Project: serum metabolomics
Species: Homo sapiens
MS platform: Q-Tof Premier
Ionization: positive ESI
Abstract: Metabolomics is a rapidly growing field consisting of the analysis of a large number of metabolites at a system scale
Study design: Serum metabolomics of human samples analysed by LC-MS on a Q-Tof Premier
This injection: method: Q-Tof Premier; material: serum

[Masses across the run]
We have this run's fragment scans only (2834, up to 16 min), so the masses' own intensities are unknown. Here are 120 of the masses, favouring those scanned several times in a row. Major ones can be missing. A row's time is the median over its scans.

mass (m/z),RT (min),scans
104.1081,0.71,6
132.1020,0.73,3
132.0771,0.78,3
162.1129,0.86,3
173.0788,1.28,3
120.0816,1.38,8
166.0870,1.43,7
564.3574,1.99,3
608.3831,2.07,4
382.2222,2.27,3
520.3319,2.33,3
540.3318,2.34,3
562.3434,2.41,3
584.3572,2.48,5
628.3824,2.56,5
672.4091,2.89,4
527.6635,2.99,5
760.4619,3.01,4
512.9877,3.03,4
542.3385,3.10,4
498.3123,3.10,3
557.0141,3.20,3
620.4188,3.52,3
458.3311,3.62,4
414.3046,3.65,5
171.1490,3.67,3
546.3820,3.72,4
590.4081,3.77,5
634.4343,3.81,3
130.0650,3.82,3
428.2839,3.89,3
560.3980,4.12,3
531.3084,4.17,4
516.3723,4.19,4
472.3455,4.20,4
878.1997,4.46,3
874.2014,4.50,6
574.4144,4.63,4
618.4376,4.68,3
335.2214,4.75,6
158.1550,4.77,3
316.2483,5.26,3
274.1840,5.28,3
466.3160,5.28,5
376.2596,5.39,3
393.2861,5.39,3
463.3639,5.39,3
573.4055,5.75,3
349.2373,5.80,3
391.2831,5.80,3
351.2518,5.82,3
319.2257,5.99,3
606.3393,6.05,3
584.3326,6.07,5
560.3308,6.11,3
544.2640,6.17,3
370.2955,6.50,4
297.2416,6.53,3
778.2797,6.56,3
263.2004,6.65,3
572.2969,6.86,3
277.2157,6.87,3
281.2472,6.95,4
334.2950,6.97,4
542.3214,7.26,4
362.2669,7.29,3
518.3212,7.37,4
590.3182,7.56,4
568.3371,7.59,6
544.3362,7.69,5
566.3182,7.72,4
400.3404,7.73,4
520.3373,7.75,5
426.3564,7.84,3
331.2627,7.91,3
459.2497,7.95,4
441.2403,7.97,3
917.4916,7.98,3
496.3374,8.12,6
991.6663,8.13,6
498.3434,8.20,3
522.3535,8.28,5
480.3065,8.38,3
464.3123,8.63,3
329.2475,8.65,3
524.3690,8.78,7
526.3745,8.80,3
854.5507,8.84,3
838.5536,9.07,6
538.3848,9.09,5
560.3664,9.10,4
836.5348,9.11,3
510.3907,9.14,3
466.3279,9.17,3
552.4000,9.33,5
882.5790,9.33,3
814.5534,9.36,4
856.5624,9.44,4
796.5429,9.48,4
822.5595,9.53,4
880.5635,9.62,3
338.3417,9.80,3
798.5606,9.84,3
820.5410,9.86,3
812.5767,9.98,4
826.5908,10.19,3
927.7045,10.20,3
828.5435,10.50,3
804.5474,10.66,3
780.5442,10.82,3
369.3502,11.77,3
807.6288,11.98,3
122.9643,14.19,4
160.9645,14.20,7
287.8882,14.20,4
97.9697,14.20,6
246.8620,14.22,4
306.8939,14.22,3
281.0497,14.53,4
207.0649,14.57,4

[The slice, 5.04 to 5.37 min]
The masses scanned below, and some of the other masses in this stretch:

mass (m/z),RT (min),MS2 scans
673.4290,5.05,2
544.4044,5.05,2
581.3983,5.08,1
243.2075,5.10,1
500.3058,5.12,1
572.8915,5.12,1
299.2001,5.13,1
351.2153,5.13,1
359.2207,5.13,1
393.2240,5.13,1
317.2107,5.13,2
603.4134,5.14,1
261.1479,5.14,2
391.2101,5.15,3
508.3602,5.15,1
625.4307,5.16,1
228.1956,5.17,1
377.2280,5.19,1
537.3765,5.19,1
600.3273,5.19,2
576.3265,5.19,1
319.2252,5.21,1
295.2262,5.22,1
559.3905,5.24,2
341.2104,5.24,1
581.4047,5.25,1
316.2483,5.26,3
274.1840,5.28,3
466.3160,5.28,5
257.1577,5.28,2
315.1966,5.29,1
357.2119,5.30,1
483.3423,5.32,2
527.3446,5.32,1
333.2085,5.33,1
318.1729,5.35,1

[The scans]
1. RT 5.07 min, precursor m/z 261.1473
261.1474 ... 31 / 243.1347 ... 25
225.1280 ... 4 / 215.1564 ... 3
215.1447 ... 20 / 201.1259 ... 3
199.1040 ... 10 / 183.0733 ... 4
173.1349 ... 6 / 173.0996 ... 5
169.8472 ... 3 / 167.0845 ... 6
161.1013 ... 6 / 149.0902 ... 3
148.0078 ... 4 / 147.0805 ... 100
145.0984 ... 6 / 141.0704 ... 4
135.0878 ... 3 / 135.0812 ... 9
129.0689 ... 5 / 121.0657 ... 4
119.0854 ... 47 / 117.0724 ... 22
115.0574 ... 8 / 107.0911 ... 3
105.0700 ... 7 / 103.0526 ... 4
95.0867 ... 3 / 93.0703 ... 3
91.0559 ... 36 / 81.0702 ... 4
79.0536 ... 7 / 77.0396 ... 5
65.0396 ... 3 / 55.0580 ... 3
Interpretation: Composition C16H21O3+; not identified further. Estimated probability 0.99.
Annotated peaks: 261.1474 = precursor; 215.1447 = C15H19O+ loss of CH2O2; 147.0805 = C10H11O+ loss of C6H10O2; 135.0812 = C9H11O+ loss of C7H10O2; 119.0854 = C9H11+ loss of C7H10O3; 105.0700 = C8H9+ loss of C8H12O3; 91.0559 = C7H7+ loss of C9H14O3; 81.0702 = C6H9+ loss of C10H12O3; 79.0536 = C6H7+ loss of C10H14O3; 77.0396 = C6H5+ loss of C10H16O3

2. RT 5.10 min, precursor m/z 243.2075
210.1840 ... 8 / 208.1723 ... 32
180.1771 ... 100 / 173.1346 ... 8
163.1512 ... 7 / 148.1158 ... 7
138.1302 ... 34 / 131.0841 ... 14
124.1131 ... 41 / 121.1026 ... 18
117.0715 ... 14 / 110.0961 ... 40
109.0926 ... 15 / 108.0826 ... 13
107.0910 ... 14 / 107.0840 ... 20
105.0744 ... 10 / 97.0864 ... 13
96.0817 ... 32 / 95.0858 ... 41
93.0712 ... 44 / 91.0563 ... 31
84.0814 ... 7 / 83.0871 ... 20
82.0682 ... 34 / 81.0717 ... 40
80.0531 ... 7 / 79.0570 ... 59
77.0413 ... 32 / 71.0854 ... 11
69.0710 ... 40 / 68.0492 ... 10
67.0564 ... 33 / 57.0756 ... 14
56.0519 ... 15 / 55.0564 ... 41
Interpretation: Ion C13H27N2O2+, likely [M+NH4]+ of C13H23NO2; structure open. Estimated probability 0.70.
Possible structures for C13H23NO2 [M+NH4]+ (probability): 12-cyanododecanoic acid, N#CCCCCCCCCCCCC(=O)O 0.32; other 0.68
Annotated peaks: 208.1723 = C13H22NO+ loss of H2O + NH3; 180.1771 = C12H22N+ loss of CH5NO2; 124.1131 = C8H14N+ loss of C5H13NO2; 121.1026 = C9H13+; 117.0715 = C9H9+; 110.0961 = C7H12N+ loss of C6H15NO2; 108.0826 = C7H10N+; 96.0817 = C6H10N+ loss of C7H17NO2; 95.0858 = C7H11+ loss of C6H16N2O2; 93.0712 = C7H9+; 84.0814 = C5H10N+ loss of C8H17NO2; 83.0871 = C6H11+ loss of C7H16N2O2; 71.0854 = C5H11+ loss of C8H16N2O2; 69.0710 = C5H9+ loss of C8H18N2O2; 68.0492 = C4H6N+ loss of C9H21NO2

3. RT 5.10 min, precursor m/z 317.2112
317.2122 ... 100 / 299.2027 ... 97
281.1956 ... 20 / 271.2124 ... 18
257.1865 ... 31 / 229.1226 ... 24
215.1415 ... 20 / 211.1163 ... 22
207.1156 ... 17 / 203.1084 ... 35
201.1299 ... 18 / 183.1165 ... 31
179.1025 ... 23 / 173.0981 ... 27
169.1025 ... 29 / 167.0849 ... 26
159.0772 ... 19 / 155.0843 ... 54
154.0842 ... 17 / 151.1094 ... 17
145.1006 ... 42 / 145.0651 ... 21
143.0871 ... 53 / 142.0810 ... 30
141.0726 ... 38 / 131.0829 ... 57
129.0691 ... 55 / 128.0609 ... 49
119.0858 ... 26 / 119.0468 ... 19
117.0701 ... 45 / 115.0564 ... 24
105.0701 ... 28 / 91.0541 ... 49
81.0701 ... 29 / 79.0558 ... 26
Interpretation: Composition C20H29O3+; not identified further. Estimated probability 1.00.
Annotated peaks: 317.2122 = precursor; 299.2027 = C20H27O2+ loss of H2O; 229.1226 = C15H17O2+ loss of C5H12O; 203.1084 = C13H15O2+ loss of C7H14O; 201.1299 = C14H17O+ loss of C6H12O2; 183.1165 = C14H15+ loss of C6H14O3; 173.0981 = C12H13O+ loss of C8H16O2; 169.1025 = C13H13+ loss of C7H16O3; 167.0849 = C13H11+; 145.1006 = C11H13+ loss of C9H16O3; 145.0651 = C10H9O+ loss of C10H20O2; 143.0871 = C11H11+ loss of C9H18O3; 129.0691 = C10H9+ loss of C10H20O3; 119.0858 = C9H11+ loss of C11H18O3; 117.0701 = C9H9+; 105.0701 = C8H9+; 91.0541 = C7H7+; 81.0701 = C6H9+; 79.0558 = C6H7+

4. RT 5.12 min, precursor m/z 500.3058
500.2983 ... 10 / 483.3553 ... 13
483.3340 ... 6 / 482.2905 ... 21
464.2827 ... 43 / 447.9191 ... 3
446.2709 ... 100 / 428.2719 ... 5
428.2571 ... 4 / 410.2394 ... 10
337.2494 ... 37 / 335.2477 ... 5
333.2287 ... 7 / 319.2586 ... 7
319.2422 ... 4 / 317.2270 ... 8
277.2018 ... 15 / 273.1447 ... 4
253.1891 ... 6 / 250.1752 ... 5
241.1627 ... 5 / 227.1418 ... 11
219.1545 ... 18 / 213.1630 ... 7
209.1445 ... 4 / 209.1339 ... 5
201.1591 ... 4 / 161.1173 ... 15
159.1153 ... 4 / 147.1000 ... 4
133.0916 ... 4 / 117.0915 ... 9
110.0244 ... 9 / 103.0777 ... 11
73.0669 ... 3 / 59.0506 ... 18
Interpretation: Tentative composition C26H46NO6S+. Estimated probability 0.66. Likely class: Steroids and steroid derivatives.
Possible structures for C26H45NO6S [M+H]+ (probability): Taurodeoxycholic acid, CC(CCC(=O)NCCS(=O)(=O)O)C1CCC2C3CCC4CC(O)CCC4(C)C3CC(O)C12C 0.11; CC(CCC(=O)NCCS(=O)O)C1CCC2C3C(O)CC4CC(O)CCC4(C)C3CC(O)C12C 0.06; CC(CCC(=O)NCC[SH](=O)=O)C1CCC2C3C(O)CC4CC(O)CCC4(C)C3CC(O)C12C 0.04; other 0.79
Annotated peaks: 464.2827 = C26H42NO4S+ loss of 2 H2O; 410.2394 = C22H36NO4S+ loss of C4H10O2; 319.2422 = C24H31+; 317.2270 = C24H29+; 241.1627 = C14H25OS+; 213.1630 = C16H21+; 209.1339 = C16H17+; 161.1173 = C8H17O3+; 117.0915 = C6H13O2+; 110.0244 = C5H4NO2+; 59.0506 = C3H7O+

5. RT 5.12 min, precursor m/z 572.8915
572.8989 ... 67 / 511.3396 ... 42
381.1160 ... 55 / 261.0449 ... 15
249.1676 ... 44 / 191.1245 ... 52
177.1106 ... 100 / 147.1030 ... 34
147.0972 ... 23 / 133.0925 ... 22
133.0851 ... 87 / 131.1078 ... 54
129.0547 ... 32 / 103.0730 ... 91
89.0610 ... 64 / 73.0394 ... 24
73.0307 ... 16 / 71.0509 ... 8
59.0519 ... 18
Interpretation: Fragments with one fitting formula: 89.0610 C4H9O2+, 73.0394 C2H5N2O+, 71.0509 C4H7O+. Commonly read as 89.0610 (polyethylene glycol unit), though other structures fit. No formula scored well. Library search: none.

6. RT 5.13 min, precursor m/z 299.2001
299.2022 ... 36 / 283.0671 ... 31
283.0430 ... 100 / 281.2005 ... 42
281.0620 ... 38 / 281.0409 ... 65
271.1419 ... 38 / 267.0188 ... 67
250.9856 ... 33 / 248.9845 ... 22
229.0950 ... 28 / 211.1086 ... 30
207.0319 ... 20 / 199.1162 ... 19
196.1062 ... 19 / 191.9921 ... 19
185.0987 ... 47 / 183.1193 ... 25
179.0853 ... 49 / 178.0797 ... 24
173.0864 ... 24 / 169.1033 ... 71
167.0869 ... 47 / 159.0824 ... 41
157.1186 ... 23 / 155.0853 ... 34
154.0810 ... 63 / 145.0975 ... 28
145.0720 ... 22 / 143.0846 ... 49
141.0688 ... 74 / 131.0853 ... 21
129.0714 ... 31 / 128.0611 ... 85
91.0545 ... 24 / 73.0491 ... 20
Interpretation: Tentative composition C20H27O2+. Much of the strong signal is not assigned to this ion.

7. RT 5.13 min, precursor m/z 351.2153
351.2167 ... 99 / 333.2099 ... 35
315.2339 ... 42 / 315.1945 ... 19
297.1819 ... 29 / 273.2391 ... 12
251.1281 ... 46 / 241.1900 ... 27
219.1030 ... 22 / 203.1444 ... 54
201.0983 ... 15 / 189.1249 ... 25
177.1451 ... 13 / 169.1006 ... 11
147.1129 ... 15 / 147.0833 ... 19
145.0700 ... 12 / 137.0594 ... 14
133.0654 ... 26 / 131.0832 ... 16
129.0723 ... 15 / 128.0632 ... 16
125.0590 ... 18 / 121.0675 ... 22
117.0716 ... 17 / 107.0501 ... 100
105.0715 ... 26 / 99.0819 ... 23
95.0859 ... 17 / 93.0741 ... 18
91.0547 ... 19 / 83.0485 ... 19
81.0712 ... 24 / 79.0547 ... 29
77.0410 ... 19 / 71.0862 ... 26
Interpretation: Composition C20H31O5+; not identified further. Estimated probability 0.99.
Annotated peaks: 351.2167 = precursor; 333.2099 = C20H29O4+ loss of H2O; 315.1945 = C20H27O3+ loss of 2 H2O; 251.1281 = C14H19O4+ loss of C6H12O; 219.1030 = C13H15O3+ loss of C7H16O2; 203.1444 = C14H19O+ loss of C6H12O4; 169.1006 = C13H13+; 137.0594 = C8H9O2+; 133.0654 = C9H9O+; 125.0590 = C7H9O2+; 117.0716 = C9H9+; 107.0501 = C7H7O+; 105.0715 = C8H9+; 99.0819 = C6H11O+; 95.0859 = C7H11+; 91.0547 = C7H7+; 83.0485 = C5H7O+; 81.0712 = C6H9+; 79.0547 = C6H7+; 71.0862 = C5H11+

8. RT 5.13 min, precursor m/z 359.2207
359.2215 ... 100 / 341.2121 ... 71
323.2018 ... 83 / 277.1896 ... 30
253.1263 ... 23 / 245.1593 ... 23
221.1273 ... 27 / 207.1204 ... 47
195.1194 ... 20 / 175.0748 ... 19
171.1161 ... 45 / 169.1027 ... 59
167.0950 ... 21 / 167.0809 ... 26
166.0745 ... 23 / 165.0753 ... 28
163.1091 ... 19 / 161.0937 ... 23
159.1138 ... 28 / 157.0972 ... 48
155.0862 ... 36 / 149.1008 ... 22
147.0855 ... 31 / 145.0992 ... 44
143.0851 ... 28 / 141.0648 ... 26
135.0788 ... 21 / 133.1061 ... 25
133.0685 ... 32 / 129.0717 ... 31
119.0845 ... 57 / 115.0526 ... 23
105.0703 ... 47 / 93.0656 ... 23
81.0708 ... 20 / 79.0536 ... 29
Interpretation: Composition C22H31O4+; not identified further.

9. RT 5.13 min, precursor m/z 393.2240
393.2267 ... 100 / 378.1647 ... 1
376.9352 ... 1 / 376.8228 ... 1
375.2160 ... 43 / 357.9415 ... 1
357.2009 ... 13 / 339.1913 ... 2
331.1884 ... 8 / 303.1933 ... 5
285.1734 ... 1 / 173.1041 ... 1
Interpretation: Tentative composition C20H34NaO6+. This scan alone may not settle the call. Estimated probability 0.76.
Possible structures for C20H34O6 [M+Na]+ (probability): CC1(O)CC23CC1CCC2C(C)(O)C1CC(O)C(C)(C)C1(O)C(O)C3O 0.06; grayanotoxin III, CC1(O)CC23CC(O)C4(O)C(CC(O)C4(C)C)C(C)(O)C2CCC1C3O 0.04; 19R-Hydroxy-PGE1, CC(O)CCCC(O)C=CC1C(O)CC(=O)C1CCCCCCC(=O)O 0.03; other 0.87
Annotated peaks: 393.2267 = precursor; 375.2160 = C20H32NaO5+ loss of H2O; 331.1884 = C18H28NaO4+ loss of C2H6O2; 303.1933 = C17H28NaO3+ loss of C3H6O3

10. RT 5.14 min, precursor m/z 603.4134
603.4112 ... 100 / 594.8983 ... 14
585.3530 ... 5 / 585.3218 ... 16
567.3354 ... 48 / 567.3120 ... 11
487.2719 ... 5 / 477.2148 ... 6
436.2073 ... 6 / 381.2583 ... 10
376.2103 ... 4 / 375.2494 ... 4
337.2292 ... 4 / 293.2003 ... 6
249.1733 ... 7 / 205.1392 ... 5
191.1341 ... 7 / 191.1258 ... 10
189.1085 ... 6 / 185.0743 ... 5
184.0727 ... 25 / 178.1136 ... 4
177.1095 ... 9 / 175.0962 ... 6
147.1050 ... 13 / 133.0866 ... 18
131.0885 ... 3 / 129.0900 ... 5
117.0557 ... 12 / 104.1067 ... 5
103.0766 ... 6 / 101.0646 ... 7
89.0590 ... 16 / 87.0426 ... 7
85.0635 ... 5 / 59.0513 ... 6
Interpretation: Fragments with one fitting formula: 117.0557 C5H9O3+, 104.1067 C5H14NO+, 103.0766 C5H11O2+, 89.0590 C4H9O2+. Commonly read as 89.0590 (polyethylene glycol unit), though other structures fit. No formula scored well. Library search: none.

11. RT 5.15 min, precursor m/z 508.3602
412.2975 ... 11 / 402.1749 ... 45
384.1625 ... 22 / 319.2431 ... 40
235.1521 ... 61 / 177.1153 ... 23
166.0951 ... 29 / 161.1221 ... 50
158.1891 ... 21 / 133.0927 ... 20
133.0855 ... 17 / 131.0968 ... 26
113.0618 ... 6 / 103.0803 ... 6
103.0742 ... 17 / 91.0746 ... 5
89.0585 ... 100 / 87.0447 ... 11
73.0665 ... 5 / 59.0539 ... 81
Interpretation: Fragments with one fitting formula: 91.0746 C4H11O2+, 87.0447 C4H7O2+. No formula scored well. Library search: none.

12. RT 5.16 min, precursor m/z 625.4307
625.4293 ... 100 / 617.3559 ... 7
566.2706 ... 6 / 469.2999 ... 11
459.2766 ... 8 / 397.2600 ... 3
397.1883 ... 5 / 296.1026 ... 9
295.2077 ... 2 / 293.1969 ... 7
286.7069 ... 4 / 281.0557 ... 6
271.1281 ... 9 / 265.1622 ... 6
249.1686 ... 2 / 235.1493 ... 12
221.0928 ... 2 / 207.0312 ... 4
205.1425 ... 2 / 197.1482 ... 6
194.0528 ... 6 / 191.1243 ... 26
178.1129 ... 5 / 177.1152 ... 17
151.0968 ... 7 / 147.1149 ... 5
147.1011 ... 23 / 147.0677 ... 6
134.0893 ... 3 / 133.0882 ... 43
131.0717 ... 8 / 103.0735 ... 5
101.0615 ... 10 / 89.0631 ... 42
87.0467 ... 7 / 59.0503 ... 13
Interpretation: Fragments with one fitting formula: 101.0615 C5H9O2+, 59.0503 C3H7O+. No formula scored well. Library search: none.

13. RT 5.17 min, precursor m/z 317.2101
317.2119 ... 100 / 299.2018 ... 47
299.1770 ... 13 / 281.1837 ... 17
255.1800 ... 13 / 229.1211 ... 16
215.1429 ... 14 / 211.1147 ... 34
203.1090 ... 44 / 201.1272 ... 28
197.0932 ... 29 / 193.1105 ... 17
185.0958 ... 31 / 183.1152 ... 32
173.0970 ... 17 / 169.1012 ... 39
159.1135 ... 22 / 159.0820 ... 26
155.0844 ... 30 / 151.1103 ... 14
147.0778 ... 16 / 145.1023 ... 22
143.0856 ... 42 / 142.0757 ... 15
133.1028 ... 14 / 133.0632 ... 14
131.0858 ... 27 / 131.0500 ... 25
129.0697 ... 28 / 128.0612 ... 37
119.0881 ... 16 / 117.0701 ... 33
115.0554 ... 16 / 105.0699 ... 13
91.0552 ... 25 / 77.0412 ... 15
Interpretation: Composition C20H29O3+; not identified further. Estimated probability 1.00.
Annotated peaks: 317.2119 = precursor; 299.2018 = C20H27O2+ loss of H2O; 215.1429 = C15H19O+ loss of C5H10O2; 203.1090 = C13H15O2+ loss of C7H14O; 201.1272 = C14H17O+ loss of C6H12O2; 185.0958 = C13H13O+ loss of C7H16O2; 173.0970 = C12H13O+ loss of C8H16O2; 169.1012 = C13H13+ loss of C7H16O3; 159.0820 = C11H11O+ loss of C9H18O2; 145.1023 = C11H13+ loss of C9H16O3; 143.0856 = C11H11+ loss of C9H18O3; 133.1028 = C10H13+ loss of C10H16O3; 131.0858 = C10H11+ loss of C10H18O3; 131.0500 = C9H7O+ loss of C11H22O2; 129.0697 = C10H9+ loss of C10H20O3; 117.0701 = C9H9+; 115.0554 = C9H7+; 105.0699 = C8H9+; 91.0552 = C7H7+

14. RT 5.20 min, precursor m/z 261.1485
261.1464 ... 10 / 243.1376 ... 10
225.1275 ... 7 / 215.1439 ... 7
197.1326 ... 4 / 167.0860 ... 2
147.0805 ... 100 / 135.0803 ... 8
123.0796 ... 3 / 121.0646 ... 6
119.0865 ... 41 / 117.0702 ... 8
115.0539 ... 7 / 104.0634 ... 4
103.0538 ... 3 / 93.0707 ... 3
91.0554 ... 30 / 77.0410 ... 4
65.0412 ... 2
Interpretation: Composition C16H21O3+; not identified further. Estimated probability 0.99.
Annotated peaks: 243.1376 = C16H19O2+ loss of H2O; 225.1275 = C16H17O+ loss of 2 H2O; 215.1439 = C15H19O+ loss of CH2O2; 147.0805 = C10H11O+ loss of C6H10O2; 135.0803 = C9H11O+ loss of C7H10O2; 121.0646 = C8H9O+ loss of C8H12O2; 119.0865 = C9H11+ loss of C7H10O3; 117.0702 = C9H9+ loss of C7H12O3; 115.0539 = C9H7+ loss of C7H14O3; 91.0554 = C7H7+ loss of C9H14O3

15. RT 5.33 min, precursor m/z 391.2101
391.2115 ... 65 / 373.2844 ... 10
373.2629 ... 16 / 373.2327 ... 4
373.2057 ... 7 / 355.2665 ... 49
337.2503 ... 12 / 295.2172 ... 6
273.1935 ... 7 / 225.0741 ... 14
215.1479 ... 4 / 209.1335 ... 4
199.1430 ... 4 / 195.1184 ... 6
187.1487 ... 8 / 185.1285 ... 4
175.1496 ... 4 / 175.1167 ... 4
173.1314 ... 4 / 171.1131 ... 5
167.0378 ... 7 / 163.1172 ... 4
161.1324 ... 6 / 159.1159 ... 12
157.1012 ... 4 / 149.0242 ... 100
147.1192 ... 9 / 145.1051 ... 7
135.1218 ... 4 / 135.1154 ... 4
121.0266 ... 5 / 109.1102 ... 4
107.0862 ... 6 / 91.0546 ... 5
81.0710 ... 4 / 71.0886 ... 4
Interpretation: Fragments with one fitting formula: 107.0862 C8H11+, 91.0546 C7H7+. No formula scored well. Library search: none.

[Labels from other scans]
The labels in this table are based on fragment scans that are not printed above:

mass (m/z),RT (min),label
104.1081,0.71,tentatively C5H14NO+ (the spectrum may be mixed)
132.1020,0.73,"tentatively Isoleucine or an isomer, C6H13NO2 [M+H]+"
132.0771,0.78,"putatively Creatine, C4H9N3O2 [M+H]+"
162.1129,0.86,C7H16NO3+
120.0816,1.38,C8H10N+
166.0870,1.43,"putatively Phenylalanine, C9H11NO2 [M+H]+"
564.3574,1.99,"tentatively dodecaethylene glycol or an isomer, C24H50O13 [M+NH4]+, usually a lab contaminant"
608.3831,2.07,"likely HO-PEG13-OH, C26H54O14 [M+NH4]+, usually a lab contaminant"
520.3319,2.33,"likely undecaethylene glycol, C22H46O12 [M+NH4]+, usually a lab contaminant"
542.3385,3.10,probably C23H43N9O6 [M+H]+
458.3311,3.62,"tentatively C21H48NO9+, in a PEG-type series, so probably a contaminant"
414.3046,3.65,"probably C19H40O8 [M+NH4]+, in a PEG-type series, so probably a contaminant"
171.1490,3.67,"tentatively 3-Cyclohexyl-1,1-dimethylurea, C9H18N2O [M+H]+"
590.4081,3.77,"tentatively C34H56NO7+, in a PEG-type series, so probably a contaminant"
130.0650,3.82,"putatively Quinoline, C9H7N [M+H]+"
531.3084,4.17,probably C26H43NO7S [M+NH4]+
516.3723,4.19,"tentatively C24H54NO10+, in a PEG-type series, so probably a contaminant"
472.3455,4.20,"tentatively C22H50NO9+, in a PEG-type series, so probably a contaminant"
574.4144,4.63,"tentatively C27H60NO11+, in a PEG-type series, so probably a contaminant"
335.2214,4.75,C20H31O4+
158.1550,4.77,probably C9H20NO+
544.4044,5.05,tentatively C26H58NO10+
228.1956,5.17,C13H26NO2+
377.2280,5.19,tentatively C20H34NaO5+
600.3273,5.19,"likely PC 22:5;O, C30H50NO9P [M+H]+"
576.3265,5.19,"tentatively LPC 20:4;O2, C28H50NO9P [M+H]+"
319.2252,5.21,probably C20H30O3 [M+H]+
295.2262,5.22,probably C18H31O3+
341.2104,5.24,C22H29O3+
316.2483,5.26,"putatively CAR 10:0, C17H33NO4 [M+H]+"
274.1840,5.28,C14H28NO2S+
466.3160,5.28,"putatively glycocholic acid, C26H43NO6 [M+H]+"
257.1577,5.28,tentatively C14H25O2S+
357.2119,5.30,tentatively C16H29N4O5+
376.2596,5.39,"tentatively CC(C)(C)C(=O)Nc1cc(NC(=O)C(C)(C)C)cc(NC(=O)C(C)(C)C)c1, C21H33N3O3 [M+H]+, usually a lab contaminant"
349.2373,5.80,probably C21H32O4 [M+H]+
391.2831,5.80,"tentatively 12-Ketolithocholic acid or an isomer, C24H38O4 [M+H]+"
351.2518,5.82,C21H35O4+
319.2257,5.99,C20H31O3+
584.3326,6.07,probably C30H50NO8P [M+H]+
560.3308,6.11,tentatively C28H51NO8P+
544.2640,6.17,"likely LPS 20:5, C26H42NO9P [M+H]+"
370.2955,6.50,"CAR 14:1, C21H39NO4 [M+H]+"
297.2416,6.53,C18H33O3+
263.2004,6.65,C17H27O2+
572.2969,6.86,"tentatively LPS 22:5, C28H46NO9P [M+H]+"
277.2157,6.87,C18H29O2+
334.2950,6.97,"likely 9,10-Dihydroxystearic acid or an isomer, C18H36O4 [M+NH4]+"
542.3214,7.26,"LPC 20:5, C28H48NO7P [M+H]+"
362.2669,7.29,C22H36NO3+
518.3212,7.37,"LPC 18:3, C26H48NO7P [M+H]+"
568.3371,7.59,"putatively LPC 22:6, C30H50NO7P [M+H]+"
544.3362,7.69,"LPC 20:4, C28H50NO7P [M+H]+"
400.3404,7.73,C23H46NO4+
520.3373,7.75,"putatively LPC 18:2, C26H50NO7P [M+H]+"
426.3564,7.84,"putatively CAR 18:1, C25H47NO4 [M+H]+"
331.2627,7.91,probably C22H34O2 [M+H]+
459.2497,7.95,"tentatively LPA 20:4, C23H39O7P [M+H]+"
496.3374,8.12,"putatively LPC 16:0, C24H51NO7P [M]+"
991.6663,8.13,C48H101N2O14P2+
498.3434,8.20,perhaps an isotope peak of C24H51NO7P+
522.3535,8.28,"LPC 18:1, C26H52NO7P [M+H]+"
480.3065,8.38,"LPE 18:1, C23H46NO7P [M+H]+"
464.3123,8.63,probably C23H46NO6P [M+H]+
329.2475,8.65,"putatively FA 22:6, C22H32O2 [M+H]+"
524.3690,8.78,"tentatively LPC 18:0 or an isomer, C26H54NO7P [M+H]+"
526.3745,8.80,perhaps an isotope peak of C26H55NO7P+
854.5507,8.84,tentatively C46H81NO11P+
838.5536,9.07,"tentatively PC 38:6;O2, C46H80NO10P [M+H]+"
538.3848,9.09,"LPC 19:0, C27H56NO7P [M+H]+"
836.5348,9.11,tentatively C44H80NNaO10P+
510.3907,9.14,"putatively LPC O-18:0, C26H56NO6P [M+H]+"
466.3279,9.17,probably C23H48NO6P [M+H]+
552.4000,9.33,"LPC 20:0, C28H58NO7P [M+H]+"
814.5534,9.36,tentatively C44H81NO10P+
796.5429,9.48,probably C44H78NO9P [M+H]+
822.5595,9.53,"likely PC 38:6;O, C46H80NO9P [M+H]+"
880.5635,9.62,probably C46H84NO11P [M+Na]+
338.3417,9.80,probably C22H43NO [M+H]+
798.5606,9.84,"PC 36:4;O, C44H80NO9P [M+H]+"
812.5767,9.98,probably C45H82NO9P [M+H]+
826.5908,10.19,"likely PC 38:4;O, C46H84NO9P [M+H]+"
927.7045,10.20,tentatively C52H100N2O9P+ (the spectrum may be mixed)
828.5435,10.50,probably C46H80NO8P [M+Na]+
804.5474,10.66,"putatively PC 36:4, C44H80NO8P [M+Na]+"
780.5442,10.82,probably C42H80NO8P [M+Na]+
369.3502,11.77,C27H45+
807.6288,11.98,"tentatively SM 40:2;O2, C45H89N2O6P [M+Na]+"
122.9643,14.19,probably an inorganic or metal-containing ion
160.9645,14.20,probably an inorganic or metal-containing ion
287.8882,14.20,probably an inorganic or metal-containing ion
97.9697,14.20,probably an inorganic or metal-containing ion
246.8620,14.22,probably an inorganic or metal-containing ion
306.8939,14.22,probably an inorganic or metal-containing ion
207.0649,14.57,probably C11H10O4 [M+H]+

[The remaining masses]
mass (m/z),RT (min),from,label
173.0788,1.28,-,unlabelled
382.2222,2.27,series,"likely a PEG-type polymer or detergent, one of a series with steps of C2H4O"
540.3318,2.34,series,"likely a PEG-type polymer or detergent, one of a series with steps of C2H4O"
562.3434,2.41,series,"likely a PEG-type polymer or detergent, one of a series with steps of C2H4O"
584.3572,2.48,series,"likely a PEG-type polymer or detergent, one of a series with steps of C2H4O"
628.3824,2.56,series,"likely a PEG-type polymer or detergent, one of a series with steps of C2H4O"
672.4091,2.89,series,"likely a PEG-type polymer or detergent, one of a series with steps of C2H4O"
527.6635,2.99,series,"likely a PEG-type polymer or detergent, one of a series with steps of C2H4O"
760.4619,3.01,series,"likely a PEG-type polymer or detergent, one of a series with steps of C2H4O"
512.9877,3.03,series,"likely a PEG-type polymer or detergent, one of a series with steps of C2H4O"
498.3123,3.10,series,"likely a PEG-type polymer or detergent, one of a series with steps of C2H4O"
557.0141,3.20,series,"likely a PEG-type polymer or detergent, one of a series with steps of C2H4O"
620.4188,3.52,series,"likely a PEG-type polymer or detergent, one of a series with steps of C2H4O"
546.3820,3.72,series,"likely a PEG-type polymer or detergent, one of a series with steps of C2H4O"
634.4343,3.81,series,"likely a PEG-type polymer or detergent, one of a series with steps of C2H4O"
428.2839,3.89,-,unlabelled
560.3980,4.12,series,"likely a PEG-type polymer or detergent, one of a series with steps of C2H4O"
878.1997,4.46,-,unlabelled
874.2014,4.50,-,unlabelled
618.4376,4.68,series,"likely a PEG-type polymer or detergent, one of a series with steps of C2H4O"
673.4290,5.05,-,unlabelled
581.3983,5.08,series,"likely a PEG-type polymer or detergent, one of a series with steps of C2H4O"
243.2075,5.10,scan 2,probably C13H23NO2 [M+NH4]+
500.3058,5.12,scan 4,tentatively C26H46NO6S+
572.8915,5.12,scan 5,unlabelled
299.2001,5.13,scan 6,tentatively C20H27O2+ (the spectrum may be mixed)
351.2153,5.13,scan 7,C20H31O5+
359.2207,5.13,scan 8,probably C22H31O4+
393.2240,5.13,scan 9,tentatively C20H34NaO6+
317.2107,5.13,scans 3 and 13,C20H29O3+
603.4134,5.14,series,"likely a PEG-type polymer or detergent, one of a series with steps of C2H4O"
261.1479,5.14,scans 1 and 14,C16H21O3+
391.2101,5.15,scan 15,unlabelled
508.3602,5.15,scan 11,unlabelled
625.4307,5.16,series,"likely a PEG-type polymer or detergent, one of a series with steps of C2H4O"
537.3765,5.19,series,"likely a PEG-type polymer or detergent, one of a series with steps of C2H4O"
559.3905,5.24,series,"likely a PEG-type polymer or detergent, one of a series with steps of C2H4O"
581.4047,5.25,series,"likely a PEG-type polymer or detergent, one of a series with steps of C2H4O"
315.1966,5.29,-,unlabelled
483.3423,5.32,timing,probably [M+NH4]+ of the molecule that gives 466.3160 (putatively glycocholic acid)
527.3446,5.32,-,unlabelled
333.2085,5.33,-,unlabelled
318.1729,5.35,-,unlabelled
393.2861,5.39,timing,"probably [M+NH4]+ of the molecule that gives 376.2596 (C21H33N3O3), usually a lab contaminant"
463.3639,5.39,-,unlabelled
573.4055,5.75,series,"likely a PEG-type polymer or detergent, one of a series with steps of C2H4O"
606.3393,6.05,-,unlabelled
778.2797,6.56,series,"likely a PEG-type polymer or detergent, one of a series with steps of C2H4O"
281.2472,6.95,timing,"probably [M+H-2H2O]+ of the molecule that gives 334.2950 (likely 9,10-Dihydroxystearic acid or an isomer)"
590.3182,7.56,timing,probably [M+Na]+ of the molecule that gives 568.3371 (putatively LPC 22:6)
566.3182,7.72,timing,probably [M+Na]+ of the molecule that gives 544.3362 (LPC 20:4)
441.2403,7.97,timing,probably [M+H-H2O]+ of the molecule that gives 459.2497 (tentatively LPA 20:4)
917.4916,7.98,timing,probably [2M+H]+ of the molecule that gives 459.2497 (tentatively LPA 20:4)
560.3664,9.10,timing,probably [M+Na]+ of the molecule that gives 538.3848 (LPC 19:0)
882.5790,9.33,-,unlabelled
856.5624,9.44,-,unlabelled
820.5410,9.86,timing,probably [M+Na]+ of the molecule that gives 798.5606 (PC 36:4;O)
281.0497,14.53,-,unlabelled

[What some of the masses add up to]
- At 5.28 min, 2 masses probably come from one molecule, putatively glycocholic acid (C26H43NO6): 466.3160 [M+H]+ and 483.3423 [M+NH4]+.
- At 5.39 min, 2 masses probably come from one molecule, tentatively CC(C)(C)C(=O)Nc1cc(NC(=O)C(C)(C)C)cc(NC(=O)C(C)(C)C)c1 (C21H33N3O3), usually a lab contaminant: 376.2596 [M+H]+ and 393.2861 [M+NH4]+.
- At 6.97 min, 2 masses probably come from one molecule, likely 9,10-Dihydroxystearic acid or an isomer (C18H36O4): 334.2950 [M+NH4]+ and 281.2472 [M+H-2H2O]+.
- At 7.59 min, 2 masses probably come from one molecule, putatively LPC 22:6 (C30H50NO7P): 568.3371 [M+H]+ and 590.3182 [M+Na]+.
- At 7.69 min, 2 masses probably come from one molecule, LPC 20:4 (C28H50NO7P): 544.3362 [M+H]+ and 566.3182 [M+Na]+.
- At 7.95 min, 3 masses probably come from one molecule, tentatively LPA 20:4 (C23H39O7P): 459.2497 [M+H]+, 441.2403 [M+H-H2O]+ and 917.4916 [2M+H]+.
- At 9.09 min, 2 masses probably come from one molecule, LPC 19:0 (C27H56NO7P): 538.3848 [M+H]+ and 560.3664 [M+Na]+.
- At 9.84 min, 2 masses probably come from one molecule, PC 36:4;O (C44H80NO9P): 798.5606 [M+H]+ and 820.5410 [M+Na]+.